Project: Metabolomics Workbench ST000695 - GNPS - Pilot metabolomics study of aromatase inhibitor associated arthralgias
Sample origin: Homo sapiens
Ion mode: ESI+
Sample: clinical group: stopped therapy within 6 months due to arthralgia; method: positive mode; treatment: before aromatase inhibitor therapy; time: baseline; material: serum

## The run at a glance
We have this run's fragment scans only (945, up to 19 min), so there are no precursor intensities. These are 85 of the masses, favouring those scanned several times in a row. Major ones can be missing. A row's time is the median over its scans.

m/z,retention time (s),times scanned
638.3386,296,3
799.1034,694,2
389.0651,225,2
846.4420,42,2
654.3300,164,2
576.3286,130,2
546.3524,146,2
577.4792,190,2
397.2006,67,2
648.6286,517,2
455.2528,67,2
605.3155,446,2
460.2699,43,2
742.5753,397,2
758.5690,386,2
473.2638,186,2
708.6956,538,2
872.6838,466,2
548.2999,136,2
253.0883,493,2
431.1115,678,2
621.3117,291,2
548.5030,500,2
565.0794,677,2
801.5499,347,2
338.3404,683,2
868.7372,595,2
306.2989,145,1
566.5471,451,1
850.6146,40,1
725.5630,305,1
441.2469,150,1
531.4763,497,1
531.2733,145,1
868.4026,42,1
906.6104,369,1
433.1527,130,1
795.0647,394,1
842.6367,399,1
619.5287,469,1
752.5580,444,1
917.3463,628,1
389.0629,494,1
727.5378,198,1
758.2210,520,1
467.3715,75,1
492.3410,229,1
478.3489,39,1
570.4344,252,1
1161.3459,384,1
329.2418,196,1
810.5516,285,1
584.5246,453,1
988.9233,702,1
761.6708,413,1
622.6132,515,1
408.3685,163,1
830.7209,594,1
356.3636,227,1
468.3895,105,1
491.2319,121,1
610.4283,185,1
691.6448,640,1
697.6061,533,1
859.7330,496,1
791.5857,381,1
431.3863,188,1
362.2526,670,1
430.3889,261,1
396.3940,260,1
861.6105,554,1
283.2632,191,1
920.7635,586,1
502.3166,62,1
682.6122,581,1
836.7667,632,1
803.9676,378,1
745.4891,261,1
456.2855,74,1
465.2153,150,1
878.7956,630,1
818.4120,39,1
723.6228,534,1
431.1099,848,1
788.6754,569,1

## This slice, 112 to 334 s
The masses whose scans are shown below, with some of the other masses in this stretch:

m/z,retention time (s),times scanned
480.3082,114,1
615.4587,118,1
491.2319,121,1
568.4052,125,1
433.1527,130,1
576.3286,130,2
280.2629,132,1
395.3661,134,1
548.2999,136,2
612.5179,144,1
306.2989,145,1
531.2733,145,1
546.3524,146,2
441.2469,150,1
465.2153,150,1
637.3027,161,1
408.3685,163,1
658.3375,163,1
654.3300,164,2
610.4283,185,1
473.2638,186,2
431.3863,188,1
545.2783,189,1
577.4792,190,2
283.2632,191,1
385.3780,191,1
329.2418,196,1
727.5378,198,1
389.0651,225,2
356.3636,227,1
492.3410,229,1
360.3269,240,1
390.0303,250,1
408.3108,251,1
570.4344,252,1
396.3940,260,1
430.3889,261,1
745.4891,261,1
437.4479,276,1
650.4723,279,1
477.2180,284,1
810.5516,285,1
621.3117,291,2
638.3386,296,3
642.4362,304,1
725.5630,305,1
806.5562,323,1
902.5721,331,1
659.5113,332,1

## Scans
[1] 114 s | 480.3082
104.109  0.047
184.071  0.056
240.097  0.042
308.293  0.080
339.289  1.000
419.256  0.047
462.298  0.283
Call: Ion formula C23H47NO7P+; adduct and structure open. Estimated probability 1.00. Class: Glycerophospholipids.
Assigned peaks:
- 462.298 = C23H45NO6P+
- 419.256 = C21H40O6P+
- 339.289 = C21H39O3+

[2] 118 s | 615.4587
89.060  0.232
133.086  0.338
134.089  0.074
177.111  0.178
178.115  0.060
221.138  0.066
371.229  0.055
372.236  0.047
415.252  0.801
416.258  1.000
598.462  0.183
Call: Ion formula C36H64NaO6+; adduct and structure open. This ion alone may not settle the call.

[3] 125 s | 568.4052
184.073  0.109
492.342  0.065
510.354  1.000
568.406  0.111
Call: No confident formula. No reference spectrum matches.

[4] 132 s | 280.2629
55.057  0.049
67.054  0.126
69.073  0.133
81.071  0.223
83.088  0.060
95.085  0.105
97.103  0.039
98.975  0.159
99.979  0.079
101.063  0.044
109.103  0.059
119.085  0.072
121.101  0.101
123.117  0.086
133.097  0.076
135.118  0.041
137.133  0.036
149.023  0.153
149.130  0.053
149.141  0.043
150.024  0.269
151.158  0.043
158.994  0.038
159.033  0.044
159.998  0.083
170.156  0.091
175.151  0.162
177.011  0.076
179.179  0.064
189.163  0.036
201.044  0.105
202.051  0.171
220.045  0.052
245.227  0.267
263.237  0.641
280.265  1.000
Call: Ion formula C18H34NO+; adduct and structure open. Estimated probability 0.99.
Assigned peaks:
- 280.265 = C18H34NO+ precursor
- 263.237 = C18H31O+
- 245.227 = C18H29+
- 179.179 = C13H23+
- 137.133 = C10H17+
- 135.118 = C10H15+
- 123.117 = C9H15+
- 121.101 = C9H13+
- 119.085 = C9H11+
- 95.085 = C7H11+
- 81.071 = C6H9+
- 67.054 = C5H7+

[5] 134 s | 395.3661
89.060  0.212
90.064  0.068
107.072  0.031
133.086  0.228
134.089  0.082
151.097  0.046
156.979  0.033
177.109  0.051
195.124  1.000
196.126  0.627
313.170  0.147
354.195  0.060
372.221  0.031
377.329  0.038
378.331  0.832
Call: Low-mass fragments fit 133.086 C6H13O3+, 89.060 C4H9O2+. Commonly read as 133.086 (polyethylene glycol unit), 89.060 (polyethylene glycol unit), though other structures fit. No confident formula. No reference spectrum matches.

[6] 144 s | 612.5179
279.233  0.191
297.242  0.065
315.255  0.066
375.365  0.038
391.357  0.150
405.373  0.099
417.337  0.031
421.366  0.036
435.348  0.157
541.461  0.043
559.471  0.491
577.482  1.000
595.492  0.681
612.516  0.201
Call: Likely formula C36H66O6 ([M+NH4]+, ion C36H70NO6+). Estimated probability 0.86.
Assigned peaks:
- 612.516 = C36H70NO6+ precursor
- 595.492 = C36H67O6+
- 577.482 = C36H65O5+
- 559.471 = C36H63O4+
- 541.461 = C36H61O3+
- 405.373 = C27H49O2+
- 391.357 = C26H47O2+
- 315.255 = C18H35O4+
- 297.242 = C18H33O3+
- 279.233 = C18H31O2+

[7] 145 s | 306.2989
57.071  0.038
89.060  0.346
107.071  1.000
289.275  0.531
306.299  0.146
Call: Likely formula C17H36O3 ([M+NH4]+, ion C17H40NO3+). Estimated probability 0.95. Class: Organooxygen compounds.
Candidates for C17H36O3 [M+NH4]+, with the chance of each:
- 44% 2-(2-tridecoxyethoxy)ethanol, CCCCCCCCCCCCCOCCOCCO
- 3% 2-[2-(11-methyldodecoxy)ethoxy]ethanol, CC(C)CCCCCCCCCCOCCOCCO
- 53% other
Assigned peaks:
- 306.299 = C17H40NO3+ precursor
- 289.275 = C17H37O3+
- 107.071 = C4H11O3+

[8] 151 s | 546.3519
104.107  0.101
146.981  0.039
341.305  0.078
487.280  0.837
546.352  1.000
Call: [M+Na]+ of LPC 18:0, C26H54NO7P; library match, given at the level the spectrum supports.
Assigned peaks:
- 546.352 = C26H54NNaO7P+ precursor
- 487.280 = C23H45NaO7P+
- 341.305 = C21H41O3+
- 146.981 = C2H5NaO4P+
- 104.107 = C5H14NO+

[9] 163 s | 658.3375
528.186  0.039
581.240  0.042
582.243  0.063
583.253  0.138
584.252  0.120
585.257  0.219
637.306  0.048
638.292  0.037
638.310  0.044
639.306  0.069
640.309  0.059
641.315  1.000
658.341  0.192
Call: The ion is best explained as C35H42F2N9O2+.
Assigned peaks:
- 658.341 = C35H42F2N9O2+ precursor
- 641.315 = C35H39F2N8O2+
- 585.257 = C31H31F2N8O2+
- 583.253 = C32H31F2N7O2+•

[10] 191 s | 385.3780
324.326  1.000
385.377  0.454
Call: Best ion formula, uncertain: C23H49N2O2+. Estimated probability 0.69.
Assigned peaks:
- 385.377 = C23H49N2O2+ precursor
- 324.326 = C21H42NO+

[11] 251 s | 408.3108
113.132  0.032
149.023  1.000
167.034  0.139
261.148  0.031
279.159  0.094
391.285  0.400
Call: Likely formula C24H38O4 ([M+NH4]+, ion C24H42NO4+). Estimated probability 0.87.
Assigned peaks:
- 391.285 = C24H39O4+
- 279.159 = C16H23O4+
- 167.034 = C8H7O4+
- 149.023 = C8H5O3+

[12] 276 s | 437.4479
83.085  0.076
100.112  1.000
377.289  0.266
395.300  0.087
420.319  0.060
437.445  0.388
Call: Likely formula C28H56N2O ([M+H]+, ion C28H57N2O+). Estimated probability 0.94.
Assigned peaks:
- 437.445 = C28H57N2O+ precursor
- 100.112 = C6H14N+
- 83.085 = C6H11+

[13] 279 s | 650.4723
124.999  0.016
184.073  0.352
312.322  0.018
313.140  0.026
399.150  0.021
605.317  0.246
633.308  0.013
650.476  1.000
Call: [M+H]+ of PC 26:0, C34H68NO8P (rule-based lipid annotation).
Assigned peaks:
- 650.476 = C34H69NO8P+ precursor
- 313.140 = C12H26O7P+
- 184.073 = C5H15NO4P+

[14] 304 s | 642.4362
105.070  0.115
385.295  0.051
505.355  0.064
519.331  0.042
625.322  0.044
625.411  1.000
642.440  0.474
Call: Best ion formula, uncertain: C38H60NO7+. Estimated probability 0.51.
Assigned peaks:
- 642.440 = C38H60NO7+ precursor
- 625.411 = C38H57O7+
- 519.331 = C30H47O7+
- 505.355 = C30H49O6+
- 385.295 = C22H41O5+
- 105.070 = C8H9+

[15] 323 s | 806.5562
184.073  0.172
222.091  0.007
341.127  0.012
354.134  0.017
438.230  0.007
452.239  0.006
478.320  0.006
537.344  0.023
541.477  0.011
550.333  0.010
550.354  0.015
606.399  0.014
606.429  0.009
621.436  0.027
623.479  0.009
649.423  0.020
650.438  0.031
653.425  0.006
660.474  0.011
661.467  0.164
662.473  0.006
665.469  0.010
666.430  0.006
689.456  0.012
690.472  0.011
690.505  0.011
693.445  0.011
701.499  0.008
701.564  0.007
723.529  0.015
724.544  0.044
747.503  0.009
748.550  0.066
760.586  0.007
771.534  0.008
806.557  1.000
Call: Best ion formula, uncertain: C42H81NO11P+. Estimated probability 0.51.
Assigned peaks:
- 806.557 = C42H81NO11P+ precursor
- 748.550 = C40H79NO9P+
- 690.505 = C37H73NO8P+
- 690.472 = C36H69NO9P+
- 689.456 = C40H66O7P+
- 660.474 = C39H67NO5P+
- 650.438 = C33H65NO9P+
- 623.479 = C37H68O5P+
- 606.399 = C27H61NO11P+
- 550.354 = C27H53NO8P+
- 550.333 = C23H53NO11P+
- 541.477 = C33H66O3P+
- 354.134 = C20H20NO5+
- 184.073 = C5H15NO4P+

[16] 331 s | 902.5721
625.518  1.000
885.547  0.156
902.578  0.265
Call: phosphatidylinositol; PI 38:5; C47H81O13P; [M+NH4]+. Only the total of carbons and double bonds is known.
Assigned peaks:
- 902.578 = C47H85NO13P+ precursor
- 885.547 = C47H82O13P+

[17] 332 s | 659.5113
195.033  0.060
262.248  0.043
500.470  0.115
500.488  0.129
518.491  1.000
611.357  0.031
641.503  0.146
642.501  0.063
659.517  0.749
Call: Tentatively the lipid PE-Cer 34:2;O2 (C36H71N2O6P, [M+H]+). Estimated probability 0.50.
Assigned peaks:
- 659.517 = C36H72N2O6P+ precursor
- 641.503 = C36H70N2O5P+
- 518.491 = C34H64NO2+

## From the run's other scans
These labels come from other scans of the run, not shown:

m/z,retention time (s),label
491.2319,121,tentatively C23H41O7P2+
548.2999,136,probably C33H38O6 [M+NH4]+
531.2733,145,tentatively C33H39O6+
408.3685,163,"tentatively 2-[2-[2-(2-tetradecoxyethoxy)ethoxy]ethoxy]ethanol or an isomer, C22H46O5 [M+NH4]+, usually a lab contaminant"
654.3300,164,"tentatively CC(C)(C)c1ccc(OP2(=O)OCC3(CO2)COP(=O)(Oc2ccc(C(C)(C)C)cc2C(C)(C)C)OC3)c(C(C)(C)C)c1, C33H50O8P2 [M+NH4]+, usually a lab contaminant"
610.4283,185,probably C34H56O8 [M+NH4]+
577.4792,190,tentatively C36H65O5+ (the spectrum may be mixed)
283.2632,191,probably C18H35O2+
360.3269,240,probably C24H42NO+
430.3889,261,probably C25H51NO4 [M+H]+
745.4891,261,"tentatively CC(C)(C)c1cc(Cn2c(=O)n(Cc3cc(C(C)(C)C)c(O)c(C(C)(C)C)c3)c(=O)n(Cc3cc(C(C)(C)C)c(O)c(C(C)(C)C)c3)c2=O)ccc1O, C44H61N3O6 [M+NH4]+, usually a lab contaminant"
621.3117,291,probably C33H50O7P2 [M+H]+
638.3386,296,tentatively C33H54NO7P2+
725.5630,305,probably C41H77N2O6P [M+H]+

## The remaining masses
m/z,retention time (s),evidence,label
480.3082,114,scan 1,C23H47NO7P+
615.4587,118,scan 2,probably C36H64NaO6+
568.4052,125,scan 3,unassigned
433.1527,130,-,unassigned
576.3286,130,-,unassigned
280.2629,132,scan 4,C18H34NO+
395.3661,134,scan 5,unassigned
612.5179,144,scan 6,probably C36H66O6 [M+NH4]+
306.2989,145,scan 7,probably C17H36O3 [M+NH4]+
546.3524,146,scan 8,"putatively LPC 18:0, C26H54NO7P [M+Na]+"
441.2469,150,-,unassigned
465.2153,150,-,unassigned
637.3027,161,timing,"probably [M+H]+ of the molecule that gives 654.3300 (C33H50O8P2), usually a lab contaminant"
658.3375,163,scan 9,C35H42F2N9O2+
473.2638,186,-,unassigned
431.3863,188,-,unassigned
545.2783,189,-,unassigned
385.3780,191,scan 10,tentatively C23H49N2O2+
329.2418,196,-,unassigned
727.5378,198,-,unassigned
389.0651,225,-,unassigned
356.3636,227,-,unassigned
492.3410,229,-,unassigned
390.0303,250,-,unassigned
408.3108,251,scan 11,probably C24H38O4 [M+NH4]+
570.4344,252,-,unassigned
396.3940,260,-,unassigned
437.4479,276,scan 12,probably C28H56N2O [M+H]+
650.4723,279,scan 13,"PC 26:0, C34H68NO8P [M+H]+"
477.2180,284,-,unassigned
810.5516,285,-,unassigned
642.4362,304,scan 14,tentatively C38H60NO7+
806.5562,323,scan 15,tentatively C42H81NO11P+
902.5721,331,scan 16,"PI 38:5, C47H81O13P [M+NH4]+"
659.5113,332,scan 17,"tentatively PE-Cer 34:2;O2, C36H71N2O6P [M+H]+"

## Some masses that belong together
- At 164 s, 2 masses probably come from one molecule, tentatively CC(C)(C)c1ccc(OP2(=O)OCC3(CO2)COP(=O)(Oc2ccc(C(C)(C)C)cc2C(C)(C)C)OC3)c(C(C)(C)C)c1 (C33H50O8P2), usually a lab contaminant: 654.3300 [M+NH4]+ and 637.3027 [M+H]+.